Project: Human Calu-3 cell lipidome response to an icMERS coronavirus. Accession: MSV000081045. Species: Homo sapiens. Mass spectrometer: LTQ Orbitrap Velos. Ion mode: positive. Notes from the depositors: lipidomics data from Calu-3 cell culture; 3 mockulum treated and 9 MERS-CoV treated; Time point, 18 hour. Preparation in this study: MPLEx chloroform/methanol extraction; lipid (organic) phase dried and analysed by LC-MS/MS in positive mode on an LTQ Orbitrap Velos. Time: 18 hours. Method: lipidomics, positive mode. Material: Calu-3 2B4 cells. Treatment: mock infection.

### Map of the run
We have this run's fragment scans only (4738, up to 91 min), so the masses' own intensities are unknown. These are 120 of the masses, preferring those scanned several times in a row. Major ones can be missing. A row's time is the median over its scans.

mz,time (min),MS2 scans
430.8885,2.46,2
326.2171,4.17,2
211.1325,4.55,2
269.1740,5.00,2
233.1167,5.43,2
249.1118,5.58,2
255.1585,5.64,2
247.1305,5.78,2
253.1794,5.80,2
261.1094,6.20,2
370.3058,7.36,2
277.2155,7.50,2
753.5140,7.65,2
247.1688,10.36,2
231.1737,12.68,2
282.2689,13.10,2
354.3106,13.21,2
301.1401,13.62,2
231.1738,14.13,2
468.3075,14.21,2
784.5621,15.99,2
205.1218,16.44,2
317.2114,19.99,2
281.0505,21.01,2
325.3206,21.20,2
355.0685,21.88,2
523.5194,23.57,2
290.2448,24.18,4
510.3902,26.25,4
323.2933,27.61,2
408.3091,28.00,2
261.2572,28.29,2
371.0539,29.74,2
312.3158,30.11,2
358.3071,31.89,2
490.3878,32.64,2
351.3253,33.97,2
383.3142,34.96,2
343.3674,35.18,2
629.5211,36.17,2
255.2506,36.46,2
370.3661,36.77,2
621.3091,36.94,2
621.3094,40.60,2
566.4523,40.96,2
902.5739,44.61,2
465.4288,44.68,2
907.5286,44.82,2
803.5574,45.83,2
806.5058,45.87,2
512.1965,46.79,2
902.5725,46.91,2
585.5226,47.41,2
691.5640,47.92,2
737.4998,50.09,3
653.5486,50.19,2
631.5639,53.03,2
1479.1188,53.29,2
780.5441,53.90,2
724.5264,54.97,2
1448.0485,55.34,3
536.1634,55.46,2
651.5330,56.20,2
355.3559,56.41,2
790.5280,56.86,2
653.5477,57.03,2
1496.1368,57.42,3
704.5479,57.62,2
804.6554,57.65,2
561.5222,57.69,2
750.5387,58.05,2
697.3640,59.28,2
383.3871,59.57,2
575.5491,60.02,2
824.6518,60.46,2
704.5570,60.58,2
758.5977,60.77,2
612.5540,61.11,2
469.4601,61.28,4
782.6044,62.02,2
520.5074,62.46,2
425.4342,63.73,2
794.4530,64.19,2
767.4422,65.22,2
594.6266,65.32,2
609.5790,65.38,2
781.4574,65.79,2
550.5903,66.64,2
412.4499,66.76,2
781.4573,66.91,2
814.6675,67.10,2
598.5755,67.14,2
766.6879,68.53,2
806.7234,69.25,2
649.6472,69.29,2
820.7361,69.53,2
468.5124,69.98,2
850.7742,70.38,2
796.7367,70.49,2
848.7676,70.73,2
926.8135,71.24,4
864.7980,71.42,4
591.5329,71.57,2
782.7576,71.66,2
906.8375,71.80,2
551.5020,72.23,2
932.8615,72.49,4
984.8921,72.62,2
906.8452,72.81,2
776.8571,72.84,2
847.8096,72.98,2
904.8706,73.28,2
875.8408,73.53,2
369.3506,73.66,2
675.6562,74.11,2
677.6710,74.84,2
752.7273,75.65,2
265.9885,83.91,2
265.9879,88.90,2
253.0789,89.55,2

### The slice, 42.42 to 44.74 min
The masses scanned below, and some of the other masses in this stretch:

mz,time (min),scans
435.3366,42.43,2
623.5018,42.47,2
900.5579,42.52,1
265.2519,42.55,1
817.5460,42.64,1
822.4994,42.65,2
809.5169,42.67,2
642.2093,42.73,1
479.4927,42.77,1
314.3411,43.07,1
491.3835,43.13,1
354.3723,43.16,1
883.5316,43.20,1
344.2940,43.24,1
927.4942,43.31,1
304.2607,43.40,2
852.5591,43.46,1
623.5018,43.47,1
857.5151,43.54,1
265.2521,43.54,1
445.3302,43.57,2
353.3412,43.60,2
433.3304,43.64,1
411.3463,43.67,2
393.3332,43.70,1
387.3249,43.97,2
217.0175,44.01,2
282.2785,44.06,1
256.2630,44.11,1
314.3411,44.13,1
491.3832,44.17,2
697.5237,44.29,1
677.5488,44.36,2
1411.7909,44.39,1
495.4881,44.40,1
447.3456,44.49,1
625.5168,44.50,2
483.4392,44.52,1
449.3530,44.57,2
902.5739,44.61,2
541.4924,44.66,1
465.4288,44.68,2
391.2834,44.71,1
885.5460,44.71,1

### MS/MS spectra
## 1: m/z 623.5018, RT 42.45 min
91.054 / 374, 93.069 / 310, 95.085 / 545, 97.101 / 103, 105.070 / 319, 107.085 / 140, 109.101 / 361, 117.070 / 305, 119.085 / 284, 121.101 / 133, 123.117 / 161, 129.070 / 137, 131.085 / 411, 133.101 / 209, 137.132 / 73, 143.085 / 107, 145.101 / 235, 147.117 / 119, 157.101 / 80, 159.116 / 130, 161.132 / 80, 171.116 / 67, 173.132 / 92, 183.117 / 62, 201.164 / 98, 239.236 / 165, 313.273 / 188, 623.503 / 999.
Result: Likely formula C41H68O5 ([M+H-H2O]+, ion C41H67O4+). Class: Glycerolipids.
Peak assignments: 91.054 C7H7+ | 93.069 C7H9+ | 95.085 C7H11+ | 97.101 C7H13+ | 105.070 C8H9+ | 107.085 C8H11+ | 109.101 C8H13+ | 117.070 C9H9+ | 119.085 C9H11+ | 121.101 C9H13+ | 123.117 C9H15+ | 129.070 C10H9+ | 131.085 C10H11+ | 133.101 C10H13+ | 137.132 C10H17+ | 143.085 C11H11+ | 145.101 C11H13+ | 147.117 C11H15+ | 157.101 C12H13+ | 159.116 C12H15+ | 161.132 C12H17+ | 171.116 C13H15+ | 173.132 C13H17+ | 183.117 C14H15+ | 201.164 C15H21+ | 239.236 C16H31O+ | 313.273 C19H37O3+ | 623.503 C41H67O4+ (precursor)

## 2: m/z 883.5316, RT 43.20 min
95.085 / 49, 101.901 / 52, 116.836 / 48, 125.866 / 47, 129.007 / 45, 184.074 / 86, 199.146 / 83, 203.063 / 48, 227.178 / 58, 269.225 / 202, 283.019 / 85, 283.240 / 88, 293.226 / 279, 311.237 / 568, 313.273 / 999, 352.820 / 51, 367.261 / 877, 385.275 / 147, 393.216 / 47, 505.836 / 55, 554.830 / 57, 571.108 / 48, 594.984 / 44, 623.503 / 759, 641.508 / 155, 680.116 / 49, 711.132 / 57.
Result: Lipid PI 38:6 (C47H79O13P, [M+H]+); chains and positions are not fixed.
Peak assignments: 95.085 C7H11+ | 269.225 C20H29+ | 293.226 C22H29+ | 311.237 C22H31O+ | 313.273 C19H37O3+ | 367.261 C18H40O5P+

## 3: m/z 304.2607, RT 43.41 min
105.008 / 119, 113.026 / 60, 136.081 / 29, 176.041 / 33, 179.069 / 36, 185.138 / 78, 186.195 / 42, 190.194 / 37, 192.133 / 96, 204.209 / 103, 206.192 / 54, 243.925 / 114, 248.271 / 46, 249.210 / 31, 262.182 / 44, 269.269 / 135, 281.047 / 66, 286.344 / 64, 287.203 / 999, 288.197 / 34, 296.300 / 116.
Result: Best ion formula, uncertain: C18H35NNaO+. This ion alone may not settle the call. Much of the strong signal is not assigned to this ion.

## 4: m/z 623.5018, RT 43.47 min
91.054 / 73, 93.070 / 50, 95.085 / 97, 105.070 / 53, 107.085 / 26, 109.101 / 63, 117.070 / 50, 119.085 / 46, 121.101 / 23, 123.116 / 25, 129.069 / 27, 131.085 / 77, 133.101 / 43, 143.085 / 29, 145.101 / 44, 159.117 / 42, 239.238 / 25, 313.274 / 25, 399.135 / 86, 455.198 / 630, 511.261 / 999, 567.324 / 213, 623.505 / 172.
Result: The ion is C41H67O4+. This scan alone may not settle the call. Much of the strong signal is not assigned to this ion.

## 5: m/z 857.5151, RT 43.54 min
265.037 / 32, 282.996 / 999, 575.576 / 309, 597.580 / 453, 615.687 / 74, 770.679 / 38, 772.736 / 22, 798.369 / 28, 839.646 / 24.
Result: Best ion formula, uncertain: C43H79NaO13P+. This scan alone may not settle the call.

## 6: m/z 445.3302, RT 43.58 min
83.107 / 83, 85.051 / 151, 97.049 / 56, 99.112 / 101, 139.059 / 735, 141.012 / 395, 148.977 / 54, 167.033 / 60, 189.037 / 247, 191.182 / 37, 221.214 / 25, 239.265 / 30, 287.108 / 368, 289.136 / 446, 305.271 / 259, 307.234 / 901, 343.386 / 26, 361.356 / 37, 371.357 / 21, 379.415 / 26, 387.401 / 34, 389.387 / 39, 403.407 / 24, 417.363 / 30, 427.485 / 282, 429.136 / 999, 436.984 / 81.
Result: Best ion formula, uncertain: C28H45O4+. This scan alone may not settle the call. Much of the strong signal is not assigned to this ion.

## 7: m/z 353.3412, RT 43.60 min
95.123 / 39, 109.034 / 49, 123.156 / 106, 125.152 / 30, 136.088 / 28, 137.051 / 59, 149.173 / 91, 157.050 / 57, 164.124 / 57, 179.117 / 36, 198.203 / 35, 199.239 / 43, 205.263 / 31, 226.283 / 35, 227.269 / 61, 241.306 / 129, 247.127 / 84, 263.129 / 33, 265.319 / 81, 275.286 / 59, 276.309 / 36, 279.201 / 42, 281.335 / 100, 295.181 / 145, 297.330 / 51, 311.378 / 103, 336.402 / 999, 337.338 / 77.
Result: Best ion formula, uncertain: C23H45O2+. This scan alone may not settle the call. Much of the strong signal is not assigned to this ion.

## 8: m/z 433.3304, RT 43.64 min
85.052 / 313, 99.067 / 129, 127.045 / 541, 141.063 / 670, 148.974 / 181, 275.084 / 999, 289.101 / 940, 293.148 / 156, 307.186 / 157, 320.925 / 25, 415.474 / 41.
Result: Best ion formula, uncertain: C27H45O4+. This scan alone may not settle the call. Much of the strong signal is not assigned to this ion.

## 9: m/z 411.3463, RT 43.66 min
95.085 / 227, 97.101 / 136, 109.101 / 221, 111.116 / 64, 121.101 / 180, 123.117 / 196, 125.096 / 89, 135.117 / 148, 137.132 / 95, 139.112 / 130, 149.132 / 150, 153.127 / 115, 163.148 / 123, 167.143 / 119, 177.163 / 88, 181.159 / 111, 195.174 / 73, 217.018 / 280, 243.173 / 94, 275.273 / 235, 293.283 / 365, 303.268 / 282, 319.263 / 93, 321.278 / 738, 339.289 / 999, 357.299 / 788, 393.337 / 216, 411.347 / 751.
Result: Best ion formula, uncertain: C25H47O4+.
Peak assignments: 95.085 C7H11+ | 97.101 C7H13+ | 109.101 C8H13+ | 111.116 C8H15+ | 121.101 C9H13+ | 123.117 C9H15+ | 125.096 C8H13O+ | 135.117 C10H15+ | 137.132 C10H17+ | 139.112 C9H15O+ | 149.132 C11H17+ | 153.127 C10H17O+ | 163.148 C12H19+ | 167.143 C11H19O+ | 177.163 C13H21+ | 181.159 C12H21O+ | 195.174 C13H23O+ | 275.273 C20H35+ (loss of C5H12O4) | 293.283 C20H37O+ (loss of C5H10O3) | 321.278 C21H37O2+ (loss of C4H10O2) | 339.289 C21H39O3+ (loss of C4H8O) | 357.299 C21H41O4+ (loss of C4H6) | 393.337 C25H45O3+ (loss of H2O) | 411.347 C25H47O4+ (precursor)

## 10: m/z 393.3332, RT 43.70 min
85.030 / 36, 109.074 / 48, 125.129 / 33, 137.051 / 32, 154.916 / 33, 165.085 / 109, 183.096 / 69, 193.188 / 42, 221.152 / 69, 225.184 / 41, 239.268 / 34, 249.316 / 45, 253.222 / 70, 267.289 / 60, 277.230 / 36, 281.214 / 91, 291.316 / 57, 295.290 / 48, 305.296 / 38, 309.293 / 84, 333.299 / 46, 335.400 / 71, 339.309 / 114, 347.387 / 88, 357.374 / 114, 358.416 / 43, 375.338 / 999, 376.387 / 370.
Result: Best ion formula, uncertain: C25H45O3+. This scan alone may not settle the call. Much of the strong signal is not assigned to this ion.

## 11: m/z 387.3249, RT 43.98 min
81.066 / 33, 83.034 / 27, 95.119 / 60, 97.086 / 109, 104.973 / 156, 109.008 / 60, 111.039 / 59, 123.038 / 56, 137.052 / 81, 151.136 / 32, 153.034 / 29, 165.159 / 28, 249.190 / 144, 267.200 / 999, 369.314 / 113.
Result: The ion is C26H43O2+. This scan alone may not settle the call. Much of the strong signal is not assigned to this ion.

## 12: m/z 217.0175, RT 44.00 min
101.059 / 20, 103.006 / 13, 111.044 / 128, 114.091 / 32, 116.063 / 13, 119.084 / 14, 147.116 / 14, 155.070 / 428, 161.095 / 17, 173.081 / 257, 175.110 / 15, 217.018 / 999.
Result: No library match. Formula: undetermined. Fragments with one fitting formula: 111.044 C6H7O2+.

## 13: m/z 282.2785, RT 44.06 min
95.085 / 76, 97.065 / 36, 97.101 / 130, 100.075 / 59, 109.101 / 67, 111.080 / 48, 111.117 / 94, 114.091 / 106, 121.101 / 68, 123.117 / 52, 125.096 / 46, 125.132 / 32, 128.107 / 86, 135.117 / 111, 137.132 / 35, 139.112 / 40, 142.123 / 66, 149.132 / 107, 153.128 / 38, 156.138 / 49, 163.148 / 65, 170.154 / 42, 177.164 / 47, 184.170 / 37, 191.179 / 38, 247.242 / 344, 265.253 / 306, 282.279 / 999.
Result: A weak lead: FA 18:1 amide, C18H35NO, [M+H]+.
Peak assignments: 95.085 C7H11+ (loss of C11H25NO) | 97.065 C6H9O+ (loss of C12H27N) | 97.101 C7H13+ (loss of C11H23NO) | 100.075 C5H10NO+ (loss of C13H26) | 109.101 C8H13+ (loss of C10H23NO) | 111.080 C7H11O+ (loss of C11H25N) | 111.117 C8H15+ (loss of C10H21NO) | 114.091 C6H12NO+ (loss of C12H24) | 121.101 C9H13+ | 123.117 C9H15+ (loss of C9H21NO) | 125.096 C8H13O+ (loss of C10H23N) | 125.132 C9H17+ (loss of C9H19NO) | 128.107 C7H14NO+ (loss of C11H22) | 135.117 C10H15+ | 137.132 C10H17+ (loss of C8H19NO) | 139.112 C9H15O+ (loss of C9H21N) | 142.123 C8H16NO+ (loss of C10H20) | 149.132 C11H17+ | 153.128 C10H17O+ (loss of C8H19N) | 156.138 C9H18NO+ (loss of C9H18) | 170.154 C10H20NO+ (loss of C8H16) | 184.170 C11H22NO+ (loss of C7H14) | 247.242 C18H31+ (loss of H2O + NH3) | 265.253 C18H33O+ (loss of NH3) | 282.279 C18H36NO+ (precursor)

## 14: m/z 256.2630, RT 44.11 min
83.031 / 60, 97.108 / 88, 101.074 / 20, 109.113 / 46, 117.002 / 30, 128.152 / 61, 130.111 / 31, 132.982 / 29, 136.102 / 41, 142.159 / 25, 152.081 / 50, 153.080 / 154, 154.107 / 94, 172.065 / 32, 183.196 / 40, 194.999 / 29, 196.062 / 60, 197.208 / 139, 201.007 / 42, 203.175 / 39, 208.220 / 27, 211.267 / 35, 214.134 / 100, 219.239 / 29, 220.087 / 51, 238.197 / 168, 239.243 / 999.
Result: Best ion formula, uncertain: C16H34NO+. Much of the strong signal is not assigned to this ion.

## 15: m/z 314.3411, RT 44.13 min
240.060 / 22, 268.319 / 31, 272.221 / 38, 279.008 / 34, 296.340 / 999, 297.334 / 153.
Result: Best ion formula, uncertain: C20H44NO+. Much of the strong signal is not assigned to this ion.

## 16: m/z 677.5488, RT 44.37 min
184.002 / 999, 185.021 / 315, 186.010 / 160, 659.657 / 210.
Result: Likely inorganic or metal-containing ion. This scan alone may not settle the call.

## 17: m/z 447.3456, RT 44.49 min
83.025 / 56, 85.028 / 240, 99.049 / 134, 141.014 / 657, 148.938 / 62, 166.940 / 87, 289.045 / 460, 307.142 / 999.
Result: Best ion formula, uncertain: C28H47O4+. This scan alone may not settle the call. Much of the strong signal is not assigned to this ion.

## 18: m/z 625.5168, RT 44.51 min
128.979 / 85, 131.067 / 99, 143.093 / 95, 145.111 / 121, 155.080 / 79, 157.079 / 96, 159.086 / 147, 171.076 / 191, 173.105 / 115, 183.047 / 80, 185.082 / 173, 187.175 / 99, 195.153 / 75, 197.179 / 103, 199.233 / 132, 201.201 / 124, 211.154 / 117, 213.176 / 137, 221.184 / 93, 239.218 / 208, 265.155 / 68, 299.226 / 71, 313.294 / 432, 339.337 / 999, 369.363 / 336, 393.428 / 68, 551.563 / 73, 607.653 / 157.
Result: The ion is C41H69O4+. This scan alone may not settle the call. Much of the strong signal is not assigned to this ion.

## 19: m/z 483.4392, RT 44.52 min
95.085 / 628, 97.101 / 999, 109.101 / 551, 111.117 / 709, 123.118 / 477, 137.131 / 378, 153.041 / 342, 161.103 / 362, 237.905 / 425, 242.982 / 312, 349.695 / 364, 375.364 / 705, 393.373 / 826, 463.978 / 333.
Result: Best ion formula, uncertain: C30H59O4+. This scan alone may not settle the call.
Peak assignments: 95.085 C7H11+ | 97.101 C7H13+ | 109.101 C8H13+ | 111.117 C8H15+ | 137.131 C10H17+ | 393.373 C26H49O2+ (loss of C4H10O2)
Structure candidates for C30H58O4 [M+H]+, most likely first: CCCCCCCCCCC(O)C1CCC(C2CCC(C(O)CCCCCCCCCC)O2)O1: 6% | dimethyl octacosanedioate, COC(=O)CCCCCCCCCCCCCCCCCCCCCCCCCCC(=O)OC: 3% | 29-methoxy-29-oxononacosanoic acid, COC(=O)CCCCCCCCCCCCCCCCCCCCCCCCCCCC(=O)O: 3% | none of these: 88%

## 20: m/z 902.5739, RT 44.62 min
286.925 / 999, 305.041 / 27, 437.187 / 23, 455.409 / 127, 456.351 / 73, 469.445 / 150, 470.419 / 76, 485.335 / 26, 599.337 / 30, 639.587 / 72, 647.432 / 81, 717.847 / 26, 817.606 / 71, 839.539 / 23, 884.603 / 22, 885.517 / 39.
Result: Best ion formula, uncertain: C47H85NO13P+. This ion alone may not settle the call. Much of the strong signal is not assigned to this ion.

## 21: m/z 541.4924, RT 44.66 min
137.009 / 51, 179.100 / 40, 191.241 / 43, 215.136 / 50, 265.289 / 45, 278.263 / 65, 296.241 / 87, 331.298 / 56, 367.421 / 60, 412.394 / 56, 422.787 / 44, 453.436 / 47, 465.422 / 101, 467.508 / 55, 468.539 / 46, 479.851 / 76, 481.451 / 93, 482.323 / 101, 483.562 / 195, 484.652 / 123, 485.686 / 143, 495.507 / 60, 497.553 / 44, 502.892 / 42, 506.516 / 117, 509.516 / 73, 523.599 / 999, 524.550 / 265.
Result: Best ion formula, uncertain: C32H65N2O4+. This scan alone may not settle the call. Much of the strong signal is not assigned to this ion.

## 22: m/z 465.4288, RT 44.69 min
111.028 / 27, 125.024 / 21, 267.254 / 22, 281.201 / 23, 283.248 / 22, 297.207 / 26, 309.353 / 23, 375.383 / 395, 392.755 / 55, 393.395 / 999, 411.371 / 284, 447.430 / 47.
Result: Best ion formula, uncertain: C30H57O3+. This ion alone may not settle the call. Much of the strong signal is not assigned to this ion.

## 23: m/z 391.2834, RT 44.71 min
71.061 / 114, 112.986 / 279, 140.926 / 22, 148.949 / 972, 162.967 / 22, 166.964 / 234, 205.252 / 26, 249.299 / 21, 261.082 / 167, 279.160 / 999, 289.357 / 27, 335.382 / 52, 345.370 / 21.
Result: Likely formula C24H38O4 ([M+H]+, ion C24H39O4+). Much of the strong signal is not assigned to this ion.

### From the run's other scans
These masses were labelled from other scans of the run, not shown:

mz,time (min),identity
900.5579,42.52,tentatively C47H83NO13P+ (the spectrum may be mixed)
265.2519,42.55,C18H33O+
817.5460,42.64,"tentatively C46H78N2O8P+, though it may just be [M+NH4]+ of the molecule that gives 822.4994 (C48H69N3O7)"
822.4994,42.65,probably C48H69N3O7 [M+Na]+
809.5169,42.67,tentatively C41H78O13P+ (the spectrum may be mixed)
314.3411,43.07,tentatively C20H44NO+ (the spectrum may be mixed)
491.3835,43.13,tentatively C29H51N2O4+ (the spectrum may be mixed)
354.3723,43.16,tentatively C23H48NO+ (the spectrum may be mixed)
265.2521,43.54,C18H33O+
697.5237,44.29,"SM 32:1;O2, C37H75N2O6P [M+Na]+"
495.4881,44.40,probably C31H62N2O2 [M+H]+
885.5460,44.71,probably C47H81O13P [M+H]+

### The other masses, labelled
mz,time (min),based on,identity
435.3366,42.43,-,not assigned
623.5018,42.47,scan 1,probably C41H68O5 [M+H-H2O]+
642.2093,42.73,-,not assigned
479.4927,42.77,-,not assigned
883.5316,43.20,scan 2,"PI 38:6, C47H79O13P [M+H]+"
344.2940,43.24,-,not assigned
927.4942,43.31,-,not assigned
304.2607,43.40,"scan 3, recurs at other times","tentatively C18H35NNaO+ (the spectrum may be mixed) (perhaps background, or a peak's tail)"
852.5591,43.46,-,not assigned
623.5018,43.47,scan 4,probably C41H67O4+ (the spectrum may be mixed)
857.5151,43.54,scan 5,tentatively C43H79NaO13P+
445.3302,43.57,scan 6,tentatively C28H45O4+ (the spectrum may be mixed)
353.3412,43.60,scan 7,tentatively C23H45O2+ (the spectrum may be mixed)
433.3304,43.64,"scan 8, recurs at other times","tentatively C27H45O4+ (the spectrum may be mixed) (perhaps background, or a peak's tail)"
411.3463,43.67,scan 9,tentatively C25H47O4+
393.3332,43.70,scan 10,tentatively C25H45O3+ (the spectrum may be mixed)
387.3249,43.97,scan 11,probably C26H43O2+ (the spectrum may be mixed)
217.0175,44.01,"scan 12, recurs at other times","not assigned (perhaps background, or a peak's tail)"
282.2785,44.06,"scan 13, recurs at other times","tentatively FA 18:1 amide, C18H35NO [M+H]+, usually a lab contaminant (perhaps background, or a peak's tail)"
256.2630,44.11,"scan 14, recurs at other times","tentatively C16H34NO+ (the spectrum may be mixed) (perhaps background, or a peak's tail)"
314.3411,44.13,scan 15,tentatively C20H44NO+ (the spectrum may be mixed)
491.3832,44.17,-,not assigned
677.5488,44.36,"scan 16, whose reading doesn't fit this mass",not assigned
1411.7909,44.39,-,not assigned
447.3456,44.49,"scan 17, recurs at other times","tentatively C28H47O4+ (the spectrum may be mixed) (perhaps background, or a peak's tail)"
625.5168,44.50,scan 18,probably C41H69O4+ (the spectrum may be mixed)
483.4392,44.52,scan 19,tentatively C30H59O4+
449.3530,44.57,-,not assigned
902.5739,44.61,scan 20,tentatively C47H85NO13P+ (the spectrum may be mixed)
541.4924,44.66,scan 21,tentatively C32H65N2O4+ (the spectrum may be mixed)
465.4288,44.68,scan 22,tentatively C30H57O3+ (the spectrum may be mixed)
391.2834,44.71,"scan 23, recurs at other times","probably C24H38O4 [M+H]+ (the spectrum may be mixed) (perhaps background, or a peak's tail)"